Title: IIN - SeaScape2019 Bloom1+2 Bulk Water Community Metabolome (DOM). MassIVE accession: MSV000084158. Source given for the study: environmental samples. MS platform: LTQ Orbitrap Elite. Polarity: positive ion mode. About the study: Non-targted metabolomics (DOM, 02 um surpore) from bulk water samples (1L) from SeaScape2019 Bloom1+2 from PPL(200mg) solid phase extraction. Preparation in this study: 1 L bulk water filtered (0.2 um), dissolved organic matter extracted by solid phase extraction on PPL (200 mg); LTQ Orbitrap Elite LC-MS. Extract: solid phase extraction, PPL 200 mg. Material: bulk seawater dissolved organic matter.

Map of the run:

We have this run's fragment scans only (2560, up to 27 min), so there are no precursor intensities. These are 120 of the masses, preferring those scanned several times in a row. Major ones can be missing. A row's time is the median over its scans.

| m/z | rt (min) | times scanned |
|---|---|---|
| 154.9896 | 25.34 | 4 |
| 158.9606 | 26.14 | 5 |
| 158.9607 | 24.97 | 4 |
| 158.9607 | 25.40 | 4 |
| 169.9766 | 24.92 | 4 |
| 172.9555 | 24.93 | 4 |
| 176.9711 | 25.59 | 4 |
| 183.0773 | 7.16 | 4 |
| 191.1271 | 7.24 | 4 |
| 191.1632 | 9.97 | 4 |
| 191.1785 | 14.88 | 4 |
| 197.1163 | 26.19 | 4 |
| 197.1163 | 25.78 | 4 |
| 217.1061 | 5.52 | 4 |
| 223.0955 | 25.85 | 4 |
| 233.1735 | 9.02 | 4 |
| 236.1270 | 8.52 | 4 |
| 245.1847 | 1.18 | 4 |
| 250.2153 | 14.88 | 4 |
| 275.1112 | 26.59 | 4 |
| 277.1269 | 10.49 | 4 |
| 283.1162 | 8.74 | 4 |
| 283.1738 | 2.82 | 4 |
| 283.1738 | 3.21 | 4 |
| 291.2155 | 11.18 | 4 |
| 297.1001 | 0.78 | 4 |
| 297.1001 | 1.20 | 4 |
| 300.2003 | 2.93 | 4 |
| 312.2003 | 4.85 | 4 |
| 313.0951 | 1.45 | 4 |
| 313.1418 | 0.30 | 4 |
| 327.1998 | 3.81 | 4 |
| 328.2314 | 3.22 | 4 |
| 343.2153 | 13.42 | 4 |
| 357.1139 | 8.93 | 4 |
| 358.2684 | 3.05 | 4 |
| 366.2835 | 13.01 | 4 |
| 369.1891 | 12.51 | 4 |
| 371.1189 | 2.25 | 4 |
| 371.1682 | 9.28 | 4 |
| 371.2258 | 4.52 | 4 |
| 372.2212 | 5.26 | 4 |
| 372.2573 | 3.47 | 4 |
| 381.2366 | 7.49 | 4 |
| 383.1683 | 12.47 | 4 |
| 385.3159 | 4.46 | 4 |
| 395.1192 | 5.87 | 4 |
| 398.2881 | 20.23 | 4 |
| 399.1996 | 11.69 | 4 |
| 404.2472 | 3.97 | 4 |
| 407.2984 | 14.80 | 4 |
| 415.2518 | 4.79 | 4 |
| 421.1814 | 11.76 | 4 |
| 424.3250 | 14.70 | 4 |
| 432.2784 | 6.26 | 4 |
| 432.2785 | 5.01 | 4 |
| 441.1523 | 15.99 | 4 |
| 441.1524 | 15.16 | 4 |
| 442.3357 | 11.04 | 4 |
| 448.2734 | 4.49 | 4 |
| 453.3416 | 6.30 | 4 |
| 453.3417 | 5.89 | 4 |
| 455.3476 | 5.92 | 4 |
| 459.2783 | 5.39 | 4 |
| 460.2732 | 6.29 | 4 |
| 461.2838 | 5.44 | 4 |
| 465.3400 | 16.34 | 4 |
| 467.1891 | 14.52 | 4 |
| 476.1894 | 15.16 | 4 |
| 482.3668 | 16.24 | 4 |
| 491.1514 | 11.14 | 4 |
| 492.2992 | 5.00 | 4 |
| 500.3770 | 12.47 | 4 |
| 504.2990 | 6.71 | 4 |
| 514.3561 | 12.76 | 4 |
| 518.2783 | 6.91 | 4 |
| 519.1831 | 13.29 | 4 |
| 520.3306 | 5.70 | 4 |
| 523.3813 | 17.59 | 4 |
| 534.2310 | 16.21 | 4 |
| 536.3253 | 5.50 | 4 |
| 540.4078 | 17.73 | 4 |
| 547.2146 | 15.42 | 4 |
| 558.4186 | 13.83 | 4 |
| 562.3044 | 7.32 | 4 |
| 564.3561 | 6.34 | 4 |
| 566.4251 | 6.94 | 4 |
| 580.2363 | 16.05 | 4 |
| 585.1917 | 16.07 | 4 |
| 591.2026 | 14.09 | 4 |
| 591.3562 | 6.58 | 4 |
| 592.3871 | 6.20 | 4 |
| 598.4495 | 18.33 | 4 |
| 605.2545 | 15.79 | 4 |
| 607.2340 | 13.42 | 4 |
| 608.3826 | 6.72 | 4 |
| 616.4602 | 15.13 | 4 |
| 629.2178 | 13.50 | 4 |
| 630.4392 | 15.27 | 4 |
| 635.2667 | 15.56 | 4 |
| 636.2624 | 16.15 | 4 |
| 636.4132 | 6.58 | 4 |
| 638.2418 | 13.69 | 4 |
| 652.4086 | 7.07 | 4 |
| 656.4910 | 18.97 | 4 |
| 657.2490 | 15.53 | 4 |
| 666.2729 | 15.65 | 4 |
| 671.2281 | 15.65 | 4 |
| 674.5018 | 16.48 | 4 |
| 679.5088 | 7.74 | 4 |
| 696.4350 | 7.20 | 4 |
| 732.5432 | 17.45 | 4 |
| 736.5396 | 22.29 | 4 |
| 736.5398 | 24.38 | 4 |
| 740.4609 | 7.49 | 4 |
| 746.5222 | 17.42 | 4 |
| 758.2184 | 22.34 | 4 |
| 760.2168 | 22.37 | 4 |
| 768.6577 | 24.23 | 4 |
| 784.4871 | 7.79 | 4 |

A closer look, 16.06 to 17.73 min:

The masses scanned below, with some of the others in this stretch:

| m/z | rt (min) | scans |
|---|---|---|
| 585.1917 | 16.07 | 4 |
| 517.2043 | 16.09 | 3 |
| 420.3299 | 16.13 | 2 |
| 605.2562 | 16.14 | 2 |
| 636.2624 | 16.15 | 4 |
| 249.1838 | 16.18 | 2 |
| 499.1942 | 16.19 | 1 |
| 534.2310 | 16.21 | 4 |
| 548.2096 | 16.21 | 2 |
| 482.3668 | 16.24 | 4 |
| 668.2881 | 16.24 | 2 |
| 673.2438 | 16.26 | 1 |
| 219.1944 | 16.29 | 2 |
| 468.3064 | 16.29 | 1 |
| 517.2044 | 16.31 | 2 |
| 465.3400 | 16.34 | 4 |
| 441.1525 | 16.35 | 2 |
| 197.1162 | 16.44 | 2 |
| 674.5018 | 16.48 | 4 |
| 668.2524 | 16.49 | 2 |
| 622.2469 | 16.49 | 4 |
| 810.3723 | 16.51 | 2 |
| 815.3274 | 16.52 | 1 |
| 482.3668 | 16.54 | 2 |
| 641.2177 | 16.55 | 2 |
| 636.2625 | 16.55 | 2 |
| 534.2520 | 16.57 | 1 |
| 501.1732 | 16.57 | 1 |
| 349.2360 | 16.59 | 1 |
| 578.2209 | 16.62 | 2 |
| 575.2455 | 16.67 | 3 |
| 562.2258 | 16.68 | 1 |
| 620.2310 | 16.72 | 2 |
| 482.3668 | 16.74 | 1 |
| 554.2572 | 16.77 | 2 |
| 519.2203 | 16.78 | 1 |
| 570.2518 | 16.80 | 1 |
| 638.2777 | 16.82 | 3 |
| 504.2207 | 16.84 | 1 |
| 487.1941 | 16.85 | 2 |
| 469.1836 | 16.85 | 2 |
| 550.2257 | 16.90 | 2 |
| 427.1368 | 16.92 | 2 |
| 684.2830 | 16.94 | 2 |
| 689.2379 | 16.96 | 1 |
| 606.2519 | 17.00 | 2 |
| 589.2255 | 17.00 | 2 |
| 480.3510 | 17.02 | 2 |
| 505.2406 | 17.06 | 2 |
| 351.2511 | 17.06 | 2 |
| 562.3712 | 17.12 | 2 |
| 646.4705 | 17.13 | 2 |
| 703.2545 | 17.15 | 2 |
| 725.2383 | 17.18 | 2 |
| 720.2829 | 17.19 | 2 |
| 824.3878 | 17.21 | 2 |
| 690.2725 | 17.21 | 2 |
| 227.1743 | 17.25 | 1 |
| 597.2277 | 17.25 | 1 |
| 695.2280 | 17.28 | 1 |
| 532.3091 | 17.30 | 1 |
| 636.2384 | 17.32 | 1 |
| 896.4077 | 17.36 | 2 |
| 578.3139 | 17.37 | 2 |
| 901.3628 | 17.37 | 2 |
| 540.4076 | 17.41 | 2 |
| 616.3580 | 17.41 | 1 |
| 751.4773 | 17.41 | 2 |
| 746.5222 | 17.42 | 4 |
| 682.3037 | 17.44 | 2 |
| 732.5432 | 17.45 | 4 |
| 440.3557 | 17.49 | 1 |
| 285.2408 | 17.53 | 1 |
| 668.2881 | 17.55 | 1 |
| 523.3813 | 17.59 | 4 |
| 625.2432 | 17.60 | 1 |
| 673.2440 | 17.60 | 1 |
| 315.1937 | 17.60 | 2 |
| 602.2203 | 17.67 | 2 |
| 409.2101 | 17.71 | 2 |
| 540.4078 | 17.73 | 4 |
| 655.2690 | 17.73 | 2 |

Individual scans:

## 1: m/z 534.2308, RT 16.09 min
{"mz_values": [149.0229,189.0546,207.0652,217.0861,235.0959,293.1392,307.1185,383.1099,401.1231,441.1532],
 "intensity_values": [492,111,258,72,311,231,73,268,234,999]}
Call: The ion is C27H36NO10+.
Peaks:
- 149.0229 = C8H5O3+
- 189.0546 = C11H9O3+
- 207.0652 = C11H11O4+
- 217.0861 = C13H13O3+
- 235.0959 = C13H15O4+
- 293.1392 = C19H19NO2+•
- 401.1231 = C21H21O8+
- 441.1532 = C24H25O8+

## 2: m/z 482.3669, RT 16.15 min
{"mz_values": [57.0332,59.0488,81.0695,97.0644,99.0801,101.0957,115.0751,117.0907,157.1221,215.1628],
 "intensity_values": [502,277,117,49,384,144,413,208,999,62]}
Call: Ion C24H52NO8+, likely [M+NH4]+ of C24H48O8; structure open.
Structure candidates for C24H48O8 [M+NH4]+, most likely first:
- C=CCOCC(C)OCC(C)OCC(C)OCC(C)OCC(C)OCC(C)OCC(C)O (in silico) (0.22)
- other (0.78)
Peaks:
- 57.0332 = C3H5O+
- 59.0488 = C3H7O+
- 81.0695 = C6H9+
- 97.0644 = C6H9O+
- 99.0801 = C6H11O+
- 101.0957 = C6H13O+
- 115.0751 = C6H11O2+
- 117.0907 = C6H13O2+
- 157.1221 = C9H17O2+
- 215.1628 = C12H23O3+

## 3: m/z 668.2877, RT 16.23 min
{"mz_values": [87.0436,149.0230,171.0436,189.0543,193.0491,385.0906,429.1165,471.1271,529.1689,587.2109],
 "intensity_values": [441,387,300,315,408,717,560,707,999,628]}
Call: Ion formula probably C32H46NO14+. This ion alone may not settle the call.
Peaks:
- 87.0436 = C4H7O2+
- 149.0230 = C8H5O3+
- 171.0436 = C11H7O2+
- 189.0543 = C11H9O3+
- 193.0491 = C10H9O4+
- 587.2109 = C30H35O12+

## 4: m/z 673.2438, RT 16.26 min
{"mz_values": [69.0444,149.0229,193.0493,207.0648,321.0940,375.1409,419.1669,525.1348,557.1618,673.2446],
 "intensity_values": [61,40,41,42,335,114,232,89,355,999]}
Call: Ion formula probably C32H42NaO14+.
Peaks:
- 149.0229 = C8H5O3+
- 193.0493 = C10H9O4+
- 207.0648 = C11H11O4+
- 321.0940 = C14H18NaO7+
- 375.1409 = C18H24NaO7+
- 419.1669 = C20H28NaO8+
- 525.1348 = C25H26NaO11+
- 557.1618 = C26H30NaO12+
- 673.2446 = C32H42NaO14+ precursor

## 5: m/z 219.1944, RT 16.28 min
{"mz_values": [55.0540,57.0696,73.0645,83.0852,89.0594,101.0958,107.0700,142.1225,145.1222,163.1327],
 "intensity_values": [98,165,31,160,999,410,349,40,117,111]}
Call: The ion is C12H27O3+. Likely class: Organooxygen compounds.
Peaks:
- 55.0540 = C4H7+
- 57.0696 = C4H9+
- 83.0852 = C6H11+
- 101.0958 = C6H13O+
- 107.0700 = C4H11O3+
- 145.1222 = C8H17O2+ (C4H10O lost)
- 163.1327 = C8H19O3+ (C4H8 lost)

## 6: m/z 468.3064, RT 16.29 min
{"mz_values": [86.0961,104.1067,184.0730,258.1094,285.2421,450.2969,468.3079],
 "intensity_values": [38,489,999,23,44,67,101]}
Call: lysophosphatidylcholine; LPC 14:0; C22H46NO7P; [M+H]+.
Peaks:
- 104.1067 = C5H14NO+
- 184.0730 = C5H15NO4P+
- 285.2421 = C17H33O3+
- 450.2969 = C22H45NO6P+ (H2O lost)
- 468.3079 = C22H47NO7P+ precursor

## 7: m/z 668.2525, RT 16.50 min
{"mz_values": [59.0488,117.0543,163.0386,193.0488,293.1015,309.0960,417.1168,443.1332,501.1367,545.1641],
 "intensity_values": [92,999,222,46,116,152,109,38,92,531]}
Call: Low-mass fragments fit 117.0543 C5H9O3+, 59.0488 C3H7O+.

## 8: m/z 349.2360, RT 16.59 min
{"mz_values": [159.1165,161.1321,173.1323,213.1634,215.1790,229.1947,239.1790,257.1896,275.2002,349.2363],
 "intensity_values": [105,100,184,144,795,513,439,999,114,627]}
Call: The ion is C21H33O4+.
Peaks:
- 159.1165 = C12H15+
- 161.1321 = C12H17+
- 173.1323 = C13H17+
- 213.1634 = C16H21+
- 215.1790 = C16H23+
- 229.1947 = C17H25+
- 239.1790 = C18H23+
- 257.1896 = C18H25O+ (C3H8O3 lost)
- 275.2002 = C18H27O2+ (C3H6O2 lost)
- 349.2363 = C21H33O4+ precursor

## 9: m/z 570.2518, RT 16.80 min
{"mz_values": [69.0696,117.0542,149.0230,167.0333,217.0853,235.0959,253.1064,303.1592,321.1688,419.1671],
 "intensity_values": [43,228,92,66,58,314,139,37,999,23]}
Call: Ion C27H40NO12+, likely [M+NH4]+ of C27H36O12; structure open.
Peaks:
- 69.0696 = C5H9+
- 117.0542 = C5H9O3+
- 149.0230 = C8H5O3+
- 167.0333 = C8H7O4+
- 217.0853 = C13H13O3+
- 235.0959 = C13H15O4+
- 253.1064 = C13H17O5+
- 321.1688 = C18H25O5+

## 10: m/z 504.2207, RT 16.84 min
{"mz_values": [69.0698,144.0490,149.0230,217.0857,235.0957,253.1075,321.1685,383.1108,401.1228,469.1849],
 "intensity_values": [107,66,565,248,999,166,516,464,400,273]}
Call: Ion C26H34NO9+, likely [M+NH4]+ of C26H30O9; structure open.
Peaks:
- 69.0698 = C5H9+
- 149.0230 = C8H5O3+
- 217.0857 = C13H13O3+
- 235.0957 = C13H15O4+
- 321.1685 = C18H25O5+
- 401.1228 = C21H21O8+
- 469.1849 = C26H29O8+ (H2O + NH3 lost)

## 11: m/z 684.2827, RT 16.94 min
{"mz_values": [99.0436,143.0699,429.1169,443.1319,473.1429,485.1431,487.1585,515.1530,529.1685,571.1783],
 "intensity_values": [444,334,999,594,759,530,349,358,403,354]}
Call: Ion formula probably C32H46NO15+. This ion alone may not settle the call. Some main peaks are unassigned, so the spectrum may be mixed.

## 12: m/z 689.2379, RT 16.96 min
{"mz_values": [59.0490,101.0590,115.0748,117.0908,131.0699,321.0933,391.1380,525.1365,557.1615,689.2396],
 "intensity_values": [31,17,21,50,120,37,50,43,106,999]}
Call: Ion formula probably C32H42NaO15+.
Peaks:
- 59.0490 = C3H7O+
- 101.0590 = C5H9O2+
- 115.0748 = C6H11O2+
- 117.0908 = C6H13O2+
- 131.0699 = C6H11O3+
- 321.0933 = C14H18NaO7+
- 391.1380 = C20H23O8+
- 525.1365 = C25H26NaO11+
- 557.1615 = C26H30NaO12+
- 689.2396 = C32H42NaO15+ precursor

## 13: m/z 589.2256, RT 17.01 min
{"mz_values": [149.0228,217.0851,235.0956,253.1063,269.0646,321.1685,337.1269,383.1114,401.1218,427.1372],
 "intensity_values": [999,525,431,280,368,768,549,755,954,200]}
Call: Ion formula probably C30H37O12+.
Peaks:
- 149.0228 = C8H5O3+
- 217.0851 = C13H13O3+
- 235.0956 = C13H15O4+
- 253.1063 = C13H17O5+
- 269.0646 = C12H13O7+
- 321.1685 = C18H25O5+
- 337.1269 = C17H21O7+
- 383.1114 = C21H19O7+
- 401.1218 = C21H21O8+
- 427.1372 = C23H23O8+

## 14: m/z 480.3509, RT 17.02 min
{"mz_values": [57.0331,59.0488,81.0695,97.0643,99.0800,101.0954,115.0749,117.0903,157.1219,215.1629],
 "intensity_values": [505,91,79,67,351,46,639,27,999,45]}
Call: Ion C24H50NO8+, likely [M+NH4]+ of C24H46O8; structure open.
Peaks:
- 57.0331 = C3H5O+
- 59.0488 = C3H7O+
- 81.0695 = C6H9+
- 97.0643 = C6H9O+
- 99.0800 = C6H11O+
- 101.0954 = C6H13O+
- 115.0749 = C6H11O2+
- 157.1219 = C9H17O2+
- 215.1629 = C12H23O3+

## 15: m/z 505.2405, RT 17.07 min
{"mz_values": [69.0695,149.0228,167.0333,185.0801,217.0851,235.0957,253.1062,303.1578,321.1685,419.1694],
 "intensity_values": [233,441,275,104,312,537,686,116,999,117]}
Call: Ion formula probably C27H37O9+.
Peaks:
- 69.0695 = C5H9+
- 149.0228 = C8H5O3+
- 167.0333 = C8H7O4+
- 185.0801 = C9H13O4+
- 217.0851 = C13H13O3+
- 235.0957 = C13H15O4+
- 253.1062 = C13H17O5+
- 303.1578 = C18H23O4+
- 321.1685 = C18H25O5+
- 419.1694 = C22H27O8+ (C5H10O lost)

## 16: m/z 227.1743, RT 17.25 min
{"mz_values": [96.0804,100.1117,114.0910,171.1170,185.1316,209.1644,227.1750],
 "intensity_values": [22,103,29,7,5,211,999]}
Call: Ion C12H23N2O2+, likely [M+H]+ of C12H22N2O2; structure open.
Structure candidates for C12H22N2O2 [M+H]+, most likely first:
- 1,8-diazacyclotetradeca-7,14-diene-7,14-diol, OC1=NCCCCCC(O)=NCCCCC1 (0.41)
- 1,8-diazacyclotetradecane-2,7-dione, O=C1CCCCC(=O)NCCCCCCN1 (0.11)
- 6-(3,4,5,6-tetrahydro-2H-azepin-7-ylamino)hexanoic acid, O=C(O)CCCCCNC1=NCCCCC1 (0.06)
- other (0.42)
Peaks:
- 96.0804 = C6H10N+
- 100.1117 = C6H14N+
- 114.0910 = C6H12NO+
- 209.1644 = C12H21N2O+ (H2O lost)
- 227.1750 = C12H23N2O2+ precursor

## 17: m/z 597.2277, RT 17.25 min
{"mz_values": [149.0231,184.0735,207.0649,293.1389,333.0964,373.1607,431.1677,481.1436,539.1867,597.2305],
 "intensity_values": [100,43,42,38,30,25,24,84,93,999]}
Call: Not annotated.

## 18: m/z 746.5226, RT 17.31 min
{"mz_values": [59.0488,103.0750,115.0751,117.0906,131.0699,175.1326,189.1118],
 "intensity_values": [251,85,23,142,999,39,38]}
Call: Ion C36H76NO14+, likely [M+NH4]+ of C36H72O14; structure open.
Structure candidates for C36H72O14 [M+NH4]+, most likely first:
- CC(O)COC(C)COC(C)COC(C)COC(C)COC(C)COC(C)COC(C)COC(C)COC(C)COC(C)COCCC(=O)O (0.16)
- other (0.84)
Peaks:
- 59.0488 = C3H7O+
- 103.0750 = C5H11O2+
- 117.0906 = C6H13O2+
- 131.0699 = C6H11O3+

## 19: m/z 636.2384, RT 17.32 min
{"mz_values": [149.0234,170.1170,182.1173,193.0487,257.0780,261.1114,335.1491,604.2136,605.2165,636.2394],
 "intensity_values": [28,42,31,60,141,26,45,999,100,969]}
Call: Precursor loses CH4O to 604.2136. Formula candidates: C32H39NNaO11+, score 0.22.

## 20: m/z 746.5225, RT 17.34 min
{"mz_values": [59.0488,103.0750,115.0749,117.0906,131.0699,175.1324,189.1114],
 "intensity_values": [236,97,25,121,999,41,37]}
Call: Ion C36H76NO14+, likely [M+NH4]+ of C36H72O14; structure open.
Structure candidates for C36H72O14 [M+NH4]+, most likely first:
- CC(O)COC(C)COC(C)COC(C)COC(C)COC(C)COC(C)COC(C)COC(C)COC(C)COC(C)COCCC(=O)O (0.16)
- other (0.84)
Peaks:
- 59.0488 = C3H7O+
- 103.0750 = C5H11O2+
- 117.0906 = C6H13O2+
- 131.0699 = C6H11O3+
- 175.1324 = C9H19O3+

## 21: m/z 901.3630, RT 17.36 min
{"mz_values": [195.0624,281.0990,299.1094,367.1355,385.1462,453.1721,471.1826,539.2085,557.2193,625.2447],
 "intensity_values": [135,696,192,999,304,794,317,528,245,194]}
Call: [M+Na]+ of C40H62O21, probably CC(O)CC(=O)OC(C)CC(=O)OC(C)CC(=O)OC(C)CC(=O)OC(C)CC(=O)OC(C)CC(=O)OC(C)CC(=O)OC(C)CC(=O)OC(C)CC(=O)OC(C)CC(=O)O. Likely class: Carboxylic acids and derivatives.
Structure candidates for C40H62O21 [M+Na]+, most likely first:
- CC(O)CC(=O)OC(C)CC(=O)OC(C)CC(=O)OC(C)CC(=O)OC(C)CC(=O)OC(C)CC(=O)OC(C)CC(=O)OC(C)CC(=O)OC(C)CC(=O)OC(C)CC(=O)O (0.76)
- other (0.24)
Peaks:
- 195.0624 = C8H12NaO4+
- 281.0990 = C12H18NaO6+
- 299.1094 = C12H20NaO7+
- 367.1355 = C16H24NaO8+
- 385.1462 = C16H26NaO9+
- 453.1721 = C20H30NaO10+
- 471.1826 = C20H32NaO11+
- 539.2085 = C24H36NaO12+
- 625.2447 = C28H42NaO14+

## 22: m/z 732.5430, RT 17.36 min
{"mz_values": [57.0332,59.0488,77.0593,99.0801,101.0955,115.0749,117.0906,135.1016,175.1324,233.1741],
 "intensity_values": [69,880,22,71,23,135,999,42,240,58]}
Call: C36H74O13, seen as [M+NH4]+; assigned to PPG (12), CC(O)COC(C)COC(C)COC(C)COC(C)COC(C)COC(C)COC(C)COC(C)COC(C)COC(C)COC(C)CO.
Structure candidates for C36H74O13 [M+NH4]+, most likely first:
- PPG (12), CC(O)COC(C)COC(C)COC(C)COC(C)COC(C)COC(C)COC(C)COC(C)COC(C)COC(C)COC(C)CO (0.94)
- other (0.06)
Peaks:
- 57.0332 = C3H5O+
- 59.0488 = C3H7O+
- 99.0801 = C6H11O+
- 115.0749 = C6H11O2+
- 117.0906 = C6H13O2+
- 135.1016 = C6H15O3+
- 175.1324 = C9H19O3+
- 233.1741 = C12H25O4+

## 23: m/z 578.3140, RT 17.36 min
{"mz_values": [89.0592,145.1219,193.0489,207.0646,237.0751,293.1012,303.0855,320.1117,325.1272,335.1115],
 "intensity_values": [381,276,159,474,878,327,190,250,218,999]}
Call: Low-mass fragments fit 145.1219 C8H17O2+, 89.0592 C4H9O2+.

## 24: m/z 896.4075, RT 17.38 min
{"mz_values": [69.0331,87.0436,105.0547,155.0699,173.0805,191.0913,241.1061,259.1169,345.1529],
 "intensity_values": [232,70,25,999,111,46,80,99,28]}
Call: Appears at about the same time as scan 21, and together they fit one molecule, C40H62O21, as [M+Na]+ there and [M+NH4]+ here. [M+NH4]+ of C40H62O21, probably CC(O)CC(=O)OC(C)CC(=O)OC(C)CC(=O)OC(C)CC(=O)OC(C)CC(=O)OC(C)CC(=O)OC(C)CC(=O)OC(C)CC(=O)OC(C)CC(=O)OC(C)CC(=O)O.
Structure candidates for C40H62O21 [M+NH4]+, most likely first:
- CC(O)CC(=O)OC(C)CC(=O)OC(C)CC(=O)OC(C)CC(=O)OC(C)CC(=O)OC(C)CC(=O)OC(C)CC(=O)OC(C)CC(=O)OC(C)CC(=O)OC(C)CC(=O)O (0.74)
- other (0.26)
Peaks:
- 69.0331 = C4H5O+
- 87.0436 = C4H7O2+
- 155.0699 = C8H11O3+
- 173.0805 = C8H13O4+
- 191.0913 = C8H15O5+
- 241.1061 = C12H17O5+
- 259.1169 = C12H19O6+

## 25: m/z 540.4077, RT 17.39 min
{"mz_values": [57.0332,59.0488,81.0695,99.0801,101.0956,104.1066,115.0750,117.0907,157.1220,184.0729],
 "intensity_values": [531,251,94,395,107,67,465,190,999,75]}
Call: Ion C27H58NO9+, likely [M+NH4]+ of C27H54O9; structure open.
Structure candidates for C27H54O9 [M+NH4]+, most likely first:
- C=CCOCC(C)OCC(C)OCC(C)OCC(C)OCC(C)OCC(C)OCC(C)OCC(C)O (in silico) (0.19)
- C=CCOC(C)COC(C)COC(C)COC(C)COC(C)COC(C)COC(C)COC(C)CO (in silico) (0.03)
- other (0.78)
Peaks:
- 57.0332 = C3H5O+
- 59.0488 = C3H7O+
- 81.0695 = C6H9+
- 99.0801 = C6H11O+
- 101.0956 = C6H13O+
- 115.0750 = C6H11O2+
- 117.0907 = C6H13O2+
- 157.1220 = C9H17O2+

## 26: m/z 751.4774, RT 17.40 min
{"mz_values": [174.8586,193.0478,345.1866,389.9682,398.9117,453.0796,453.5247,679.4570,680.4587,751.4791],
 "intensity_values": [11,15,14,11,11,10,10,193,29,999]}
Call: Elutes with scan 18, and the two masses fit one molecule, C36H72O14, as [M+NH4]+ there and [M+Na]+ here. Going by this scan only: Ion formula probably C44H68N2O6P+. This scan alone may not settle the call.
Peaks:
- 679.4570 = C41H64N2O4P+ (C3H4O2 lost)
- 751.4791 = C44H68N2O6P+ precursor

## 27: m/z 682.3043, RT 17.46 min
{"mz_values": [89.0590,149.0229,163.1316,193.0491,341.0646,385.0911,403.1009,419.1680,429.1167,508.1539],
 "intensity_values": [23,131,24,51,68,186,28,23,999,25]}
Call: Formula candidates: C37H45N3NaO8+, score 0.15.

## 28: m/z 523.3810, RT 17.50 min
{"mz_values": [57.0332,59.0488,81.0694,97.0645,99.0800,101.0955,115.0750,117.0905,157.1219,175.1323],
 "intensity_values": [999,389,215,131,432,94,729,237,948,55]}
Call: The ion is C27H55O9+.
Peaks:
- 57.0332 = C3H5O+
- 59.0488 = C3H7O+
- 81.0694 = C6H9+
- 97.0645 = C6H9O+
- 99.0800 = C6H11O+
- 101.0955 = C6H13O+
- 115.0750 = C6H11O2+
- 117.0905 = C6H13O2+
- 157.1219 = C9H17O2+
- 175.1323 = C9H19O3+

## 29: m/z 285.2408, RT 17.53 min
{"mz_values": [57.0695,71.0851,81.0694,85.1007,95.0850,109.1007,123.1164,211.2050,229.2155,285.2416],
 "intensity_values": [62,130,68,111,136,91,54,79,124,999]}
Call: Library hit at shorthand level: MG 14:0 | C17H34O4 | [M+H-H2O]+.
Peaks:
- 57.0695 = C4H9+
- 71.0851 = C5H11+
- 81.0694 = C6H9+
- 85.1007 = C6H13+
- 95.0850 = C7H11+
- 109.1007 = C8H13+
- 123.1164 = C9H15+
- 211.2050 = C14H27O+ (C3H6O2 lost)
- 229.2155 = C14H29O2+ (C3H4O lost)
- 285.2416 = C17H33O3+ precursor

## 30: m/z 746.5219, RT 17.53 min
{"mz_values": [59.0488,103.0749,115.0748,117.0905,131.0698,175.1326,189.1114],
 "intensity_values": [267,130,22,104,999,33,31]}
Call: Ion C36H76NO14+, likely [M+NH4]+ of C36H72O14; structure open.
Structure candidates for C36H72O14 [M+NH4]+, most likely first:
- CC(O)COC(C)COC(C)COC(C)COC(C)COC(C)COC(C)COC(C)COC(C)COC(C)COC(C)COCCC(=O)O (0.16)
- other (0.84)
Peaks:
- 59.0488 = C3H7O+
- 103.0749 = C5H11O2+
- 117.0905 = C6H13O2+
- 131.0698 = C6H11O3+

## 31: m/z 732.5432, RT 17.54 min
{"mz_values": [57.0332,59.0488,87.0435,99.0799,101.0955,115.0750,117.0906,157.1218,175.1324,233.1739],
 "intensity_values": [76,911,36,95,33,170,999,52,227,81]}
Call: C36H74O13, seen as [M+NH4]+; assigned to PPG (12), CC(O)COC(C)COC(C)COC(C)COC(C)COC(C)COC(C)COC(C)COC(C)COC(C)COC(C)COC(C)CO.
Structure candidates for C36H74O13 [M+NH4]+, most likely first:
- PPG (12), CC(O)COC(C)COC(C)COC(C)COC(C)COC(C)COC(C)COC(C)COC(C)COC(C)COC(C)COC(C)CO (0.94)
- other (0.06)
Peaks:
- 57.0332 = C3H5O+
- 59.0488 = C3H7O+
- 99.0799 = C6H11O+
- 115.0750 = C6H11O2+
- 117.0906 = C6H13O2+
- 157.1218 = C9H17O2+
- 175.1324 = C9H19O3+
- 233.1739 = C12H25O4+

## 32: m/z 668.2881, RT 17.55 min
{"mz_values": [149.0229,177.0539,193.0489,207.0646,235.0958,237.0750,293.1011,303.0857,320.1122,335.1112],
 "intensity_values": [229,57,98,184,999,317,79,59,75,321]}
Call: Ion C32H46NO14+, likely [M+NH4]+ of C32H42O14; structure open.
Peaks:
- 149.0229 = C8H5O3+
- 177.0539 = C10H9O3+
- 193.0489 = C10H9O4+
- 207.0646 = C11H11O4+
- 235.0958 = C13H15O4+
- 237.0750 = C12H13O5+
- 293.1011 = C15H17O6+
- 303.0857 = C16H15O6+
- 320.1122 = C16H18NO6+
- 335.1112 = C17H19O7+

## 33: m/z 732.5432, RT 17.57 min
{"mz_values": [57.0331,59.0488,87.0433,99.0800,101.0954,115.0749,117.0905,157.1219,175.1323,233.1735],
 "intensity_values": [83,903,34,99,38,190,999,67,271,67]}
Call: C36H74O13, seen as [M+NH4]+; assigned to PPG (12), CC(O)COC(C)COC(C)COC(C)COC(C)COC(C)COC(C)COC(C)COC(C)COC(C)COC(C)COC(C)CO.
Structure candidates for C36H74O13 [M+NH4]+, most likely first:
- PPG (12), CC(O)COC(C)COC(C)COC(C)COC(C)COC(C)COC(C)COC(C)COC(C)COC(C)COC(C)COC(C)CO (0.93)
- other (0.07)
Peaks:
- 57.0331 = C3H5O+
- 59.0488 = C3H7O+
- 99.0800 = C6H11O+
- 115.0749 = C6H11O2+
- 117.0905 = C6H13O2+
- 157.1219 = C9H17O2+
- 175.1323 = C9H19O3+
- 233.1735 = C12H25O4+

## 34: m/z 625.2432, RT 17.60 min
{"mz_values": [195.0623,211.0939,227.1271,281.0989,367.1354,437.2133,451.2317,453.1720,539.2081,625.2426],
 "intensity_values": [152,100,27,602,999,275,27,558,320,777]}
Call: Tentatively CC1CC(=O)OC(C)CC(=O)OC(C)CC(=O)OC(C)CC(=O)OC(C)CC(=O)OC(C)CC(=O)OC(C)CC(=O)O1 (C28H42O14, [M+Na]+).
Structure candidates for C28H42O14 [M+Na]+, most likely first:
- CC1CC(=O)OC(C)CC(=O)OC(C)CC(=O)OC(C)CC(=O)OC(C)CC(=O)OC(C)CC(=O)OC(C)CC(=O)O1 (0.56)
- CCC1OC(=O)C(CC)OC(=O)C(CC)OC(=O)C(CC)OC(=O)C(CC)OC(=O)C(CC)OC(=O)C(CC)OC1=O (0.06)
- other (0.38)
Peaks:
- 195.0623 = C8H12NaO4+
- 211.0939 = C9H16NaO4+
- 281.0989 = C12H18NaO6+
- 367.1354 = C16H24NaO8+
- 437.2133 = C21H34NaO8+
- 453.1720 = C20H30NaO10+
- 539.2081 = C24H36NaO12+ (C4H6O2 lost)
- 625.2426 = C28H42NaO14+ precursor

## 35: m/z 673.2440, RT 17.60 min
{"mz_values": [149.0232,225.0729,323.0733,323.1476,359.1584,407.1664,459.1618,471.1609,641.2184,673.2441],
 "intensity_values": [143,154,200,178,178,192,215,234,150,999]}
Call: Appears at about the same time as scan 32, and the two masses fit one molecule, C32H42O14, as [M+NH4]+ there and [M+Na]+ here. So this ion is probably C32H42NaO14+.
Peaks:
- 149.0232 = C8H5O3+
- 225.0729 = C9H14NaO5+
- 323.0733 = C13H16NaO8+
- 323.1476 = C17H23O6+
- 407.1664 = C19H28NaO8+
- 459.1618 = C22H28NaO9+
- 471.1609 = C23H28NaO9+
- 641.2184 = C31H38NaO13+ (CH4O lost)
- 673.2441 = C32H42NaO14+ precursor

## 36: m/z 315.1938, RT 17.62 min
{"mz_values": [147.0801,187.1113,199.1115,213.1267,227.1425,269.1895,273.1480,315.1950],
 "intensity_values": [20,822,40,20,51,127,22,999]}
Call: [M+H]+, C20H26O3, CC(C)c1ccc2c(c1)C(=O)CC1C(C)(C(=O)O)CCCC21C, 1,4a-dimethyl-9-oxo-7-propan-2-yl-3,4,10,10a-tetrahydro-2H-phenanthrene-1-carboxylic acid [level 2].
Peaks:
- 147.0801 = C10H11O+
- 187.1113 = C13H15O+
- 199.1115 = C14H15O+
- 213.1267 = C15H17O+
- 227.1425 = C16H19O+ (C4H8O2 lost)
- 269.1895 = C19H25O+ (CH2O2 lost)
- 273.1480 = C17H21O3+ (C3H6 lost)
- 315.1950 = C20H27O3+ precursor

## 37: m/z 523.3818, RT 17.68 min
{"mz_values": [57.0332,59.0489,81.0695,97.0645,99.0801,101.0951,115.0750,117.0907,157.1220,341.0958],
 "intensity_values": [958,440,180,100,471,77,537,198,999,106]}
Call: Ion C27H55O9+, likely [M+H]+ of C27H54O9; structure open.
Structure candidates, most likely first:
- PPG (9), CC(O)COC(C)COC(C)COC(C)COC(C)COC(C)COC(C)COC(C)COC(C)CO as [M+H-H2O]+ (0.16)
- C=CCOCC(C)OCC(C)OCC(C)OCC(C)OCC(C)OCC(C)OCC(C)OCC(C)O as [M+H]+ (in silico) (0.14)
- C=CCOC(C)COC(C)COC(C)COC(C)COC(C)COC(C)COC(C)COC(C)CO as [M+H]+ (in silico) (0.03)
- other (0.67)
Peaks:
- 57.0332 = C3H5O+
- 59.0489 = C3H7O+
- 81.0695 = C6H9+
- 97.0645 = C6H9O+
- 99.0801 = C6H11O+
- 101.0951 = C6H13O+
- 115.0750 = C6H11O2+
- 117.0907 = C6H13O2+
- 157.1220 = C9H17O2+

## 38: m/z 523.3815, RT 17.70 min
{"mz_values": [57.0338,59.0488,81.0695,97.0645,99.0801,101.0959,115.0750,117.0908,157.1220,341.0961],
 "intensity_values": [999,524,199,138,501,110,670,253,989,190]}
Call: Ion C27H55O9+, likely [M+H]+ of C27H54O9; structure open. Likely class: Organooxygen compounds.
Structure candidates, most likely first:
- PPG (9), CC(O)COC(C)COC(C)COC(C)COC(C)COC(C)COC(C)COC(C)COC(C)CO as [M+H-H2O]+ (0.16)
- C=CCOCC(C)OCC(C)OCC(C)OCC(C)OCC(C)OCC(C)OCC(C)OCC(C)O as [M+H]+ (in silico) (0.14)
- C=CCOC(C)COC(C)COC(C)COC(C)COC(C)COC(C)COC(C)COC(C)CO as [M+H]+ (in silico) (0.03)
- other (0.67)
Peaks:
- 57.0338 = C3H5O+
- 59.0488 = C3H7O+
- 81.0695 = C6H9+
- 97.0645 = C6H9O+
- 99.0801 = C6H11O+
- 101.0959 = C6H13O+
- 115.0750 = C6H11O2+
- 117.0908 = C6H13O2+
- 157.1220 = C9H17O2+

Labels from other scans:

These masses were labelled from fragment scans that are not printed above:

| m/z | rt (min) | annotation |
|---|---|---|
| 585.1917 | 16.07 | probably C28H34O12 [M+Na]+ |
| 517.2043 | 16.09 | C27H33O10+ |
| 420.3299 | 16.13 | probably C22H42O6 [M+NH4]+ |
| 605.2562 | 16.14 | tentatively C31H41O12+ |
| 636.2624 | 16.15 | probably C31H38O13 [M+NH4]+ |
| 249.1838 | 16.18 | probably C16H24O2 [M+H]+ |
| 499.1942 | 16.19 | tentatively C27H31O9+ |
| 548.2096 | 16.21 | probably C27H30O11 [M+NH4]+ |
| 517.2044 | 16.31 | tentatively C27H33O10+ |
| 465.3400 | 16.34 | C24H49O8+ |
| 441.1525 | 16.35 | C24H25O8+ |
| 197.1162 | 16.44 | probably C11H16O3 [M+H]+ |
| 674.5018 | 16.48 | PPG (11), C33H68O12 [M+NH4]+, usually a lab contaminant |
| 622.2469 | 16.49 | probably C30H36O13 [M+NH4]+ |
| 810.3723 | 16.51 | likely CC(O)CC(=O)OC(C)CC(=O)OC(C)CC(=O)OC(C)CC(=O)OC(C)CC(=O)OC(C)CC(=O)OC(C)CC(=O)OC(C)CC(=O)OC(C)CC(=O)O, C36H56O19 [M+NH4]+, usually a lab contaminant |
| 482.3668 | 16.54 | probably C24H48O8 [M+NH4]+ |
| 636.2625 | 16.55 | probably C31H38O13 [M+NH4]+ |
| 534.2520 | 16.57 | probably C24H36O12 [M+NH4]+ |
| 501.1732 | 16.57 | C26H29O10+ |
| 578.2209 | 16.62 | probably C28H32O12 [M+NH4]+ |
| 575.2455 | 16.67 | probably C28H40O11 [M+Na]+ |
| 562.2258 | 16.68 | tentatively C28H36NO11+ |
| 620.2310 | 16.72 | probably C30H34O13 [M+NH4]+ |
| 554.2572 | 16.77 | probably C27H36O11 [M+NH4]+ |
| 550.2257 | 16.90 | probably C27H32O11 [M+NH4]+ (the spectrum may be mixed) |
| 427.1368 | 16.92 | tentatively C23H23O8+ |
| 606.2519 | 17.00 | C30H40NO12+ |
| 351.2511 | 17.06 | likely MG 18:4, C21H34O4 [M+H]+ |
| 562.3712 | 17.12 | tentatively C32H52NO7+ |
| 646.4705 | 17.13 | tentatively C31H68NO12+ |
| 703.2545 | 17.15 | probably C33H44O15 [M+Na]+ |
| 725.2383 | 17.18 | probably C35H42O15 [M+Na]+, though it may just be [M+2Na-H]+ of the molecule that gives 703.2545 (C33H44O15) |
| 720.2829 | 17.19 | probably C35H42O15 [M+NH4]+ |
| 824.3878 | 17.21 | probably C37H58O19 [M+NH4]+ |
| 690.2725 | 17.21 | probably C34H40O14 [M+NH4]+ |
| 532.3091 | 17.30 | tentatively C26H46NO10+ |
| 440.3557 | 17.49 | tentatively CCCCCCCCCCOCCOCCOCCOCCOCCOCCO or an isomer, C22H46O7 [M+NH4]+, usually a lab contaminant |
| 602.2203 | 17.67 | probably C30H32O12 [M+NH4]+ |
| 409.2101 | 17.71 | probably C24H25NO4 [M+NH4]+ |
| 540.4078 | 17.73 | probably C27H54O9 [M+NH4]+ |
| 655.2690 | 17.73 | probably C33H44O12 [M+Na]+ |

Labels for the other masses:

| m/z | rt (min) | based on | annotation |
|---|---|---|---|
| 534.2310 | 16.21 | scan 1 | C27H36NO10+ |
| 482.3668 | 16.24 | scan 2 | probably C24H48O8 [M+NH4]+ |
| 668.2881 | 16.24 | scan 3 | tentatively C32H46NO14+ |
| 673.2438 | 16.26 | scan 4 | tentatively C32H42NaO14+ |
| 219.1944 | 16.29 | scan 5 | C12H27O3+ |
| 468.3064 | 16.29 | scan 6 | LPC 14:0, C22H46NO7P [M+H]+ |
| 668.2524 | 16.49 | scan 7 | unassigned |
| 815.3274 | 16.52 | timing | probably [M+Na]+ of the molecule that gives 810.3723 (C36H56O19), usually a lab contaminant |
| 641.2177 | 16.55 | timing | probably [M+Na]+ of the molecule that gives 636.2625 (C31H38O13) |
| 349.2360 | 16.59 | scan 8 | C21H33O4+ |
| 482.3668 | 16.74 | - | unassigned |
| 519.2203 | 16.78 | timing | probably [M+H-H2O]+ of the molecule that gives 554.2572 (C27H36O11) |
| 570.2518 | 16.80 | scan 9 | probably C27H36O12 [M+NH4]+ |
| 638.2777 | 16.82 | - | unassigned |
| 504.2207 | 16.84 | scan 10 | probably C26H30O9 [M+NH4]+ |
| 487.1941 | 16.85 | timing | probably [M+H]+ of the molecule that gives 504.2207 (C26H30O9) |
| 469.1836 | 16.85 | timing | probably [M+H-H2O]+ of the molecule that gives 504.2207 (C26H30O9) |
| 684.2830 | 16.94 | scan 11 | tentatively C32H46NO15+ (the spectrum may be mixed) |
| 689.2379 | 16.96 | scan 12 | tentatively C32H42NaO15+ |
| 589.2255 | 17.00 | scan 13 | tentatively C30H37O12+ |
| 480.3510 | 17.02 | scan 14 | probably C24H46O8 [M+NH4]+ |
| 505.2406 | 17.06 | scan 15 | tentatively C27H37O9+ |
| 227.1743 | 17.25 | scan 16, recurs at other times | probably C12H22N2O2 [M+H]+ (perhaps background, or a peak's tail) |
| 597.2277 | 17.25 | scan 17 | unassigned |
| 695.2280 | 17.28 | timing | probably [M+Na]+ of the molecule that gives 690.2725 (C34H40O14) |
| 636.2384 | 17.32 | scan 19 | unassigned |
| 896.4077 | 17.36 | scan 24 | likely CC(O)CC(=O)OC(C)CC(=O)OC(C)CC(=O)OC(C)CC(=O)OC(C)CC(=O)OC(C)CC(=O)OC(C)CC(=O)OC(C)CC(=O)OC(C)CC(=O)OC(C)CC(=O)O, C40H62O21 [M+NH4]+ |
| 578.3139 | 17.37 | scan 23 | unassigned |
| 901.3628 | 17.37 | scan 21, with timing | probably [M+Na]+ of the molecule that gives 896.4077 (C40H62O21) |
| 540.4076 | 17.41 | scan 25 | probably C27H54O9 [M+NH4]+ |
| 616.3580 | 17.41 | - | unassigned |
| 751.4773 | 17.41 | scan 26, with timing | tentatively C44H68N2O6P+, though it may just be [M+Na]+ of the molecule that gives 746.5222 (C36H72O14) |
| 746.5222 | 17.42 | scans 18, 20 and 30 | probably C36H72O14 [M+NH4]+ |
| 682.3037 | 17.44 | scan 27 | unassigned |
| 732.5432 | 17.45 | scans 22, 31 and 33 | PPG (12), C36H74O13 [M+NH4]+, usually a lab contaminant |
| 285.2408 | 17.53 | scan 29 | putatively MG 14:0, C17H34O4 [M+H-H2O]+ |
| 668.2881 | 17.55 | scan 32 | probably C32H42O14 [M+NH4]+ |
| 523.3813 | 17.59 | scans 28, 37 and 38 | probably C27H54O9 [M+H]+ |
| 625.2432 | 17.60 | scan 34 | tentatively CC1CC(=O)OC(C)CC(=O)OC(C)CC(=O)OC(C)CC(=O)OC(C)CC(=O)OC(C)CC(=O)OC(C)CC(=O)O1, C28H42O14 [M+Na]+, usually a lab contaminant |
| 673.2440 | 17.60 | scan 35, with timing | probably [M+Na]+ of the molecule that gives 668.2881 (C32H42O14) |
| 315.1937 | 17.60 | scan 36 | putatively 1,4a-dimethyl-9-oxo-7-propan-2-yl-3,4,10,10a-tetrahydro-2H-phenanthrene-1-carboxylic acid, C20H26O3 [M+H]+ |

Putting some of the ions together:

- At 16.51 min, 2 masses probably come from one molecule, likely CC(O)CC(=O)OC(C)CC(=O)OC(C)CC(=O)OC(C)CC(=O)OC(C)CC(=O)OC(C)CC(=O)OC(C)CC(=O)OC(C)CC(=O)OC(C)CC(=O)O (C36H56O19), usually a lab contaminant: 810.3723 [M+NH4]+ and 815.3274 [M+Na]+.
- At 16.55 min, 2 masses probably come from one molecule, C31H38O13: 636.2625 [M+NH4]+ and 641.2177 [M+Na]+.
- At 16.77 min, 2 masses probably come from one molecule, C27H36O11: 554.2572 [M+NH4]+ and 519.2203 [M+H-H2O]+.
- At 16.84 min, 3 masses probably come from one molecule, C26H30O9: 504.2207 [M+NH4]+, 487.1941 [M+H]+ and 469.1836 [M+H-H2O]+.
- At 17.21 min, 2 masses probably come from one molecule, C34H40O14: 690.2725 [M+NH4]+ and 695.2280 [M+Na]+.
- At 17.36 min, 2 masses probably come from one molecule, likely CC(O)CC(=O)OC(C)CC(=O)OC(C)CC(=O)OC(C)CC(=O)OC(C)CC(=O)OC(C)CC(=O)OC(C)CC(=O)OC(C)CC(=O)OC(C)CC(=O)OC(C)CC(=O)O (C40H62O21): 896.4077 [M+NH4]+ and 901.3628 [M+Na]+.
- At 17.55 min, 2 masses probably come from one molecule, C32H42O14: 668.2881 [M+NH4]+ and 673.2440 [M+Na]+.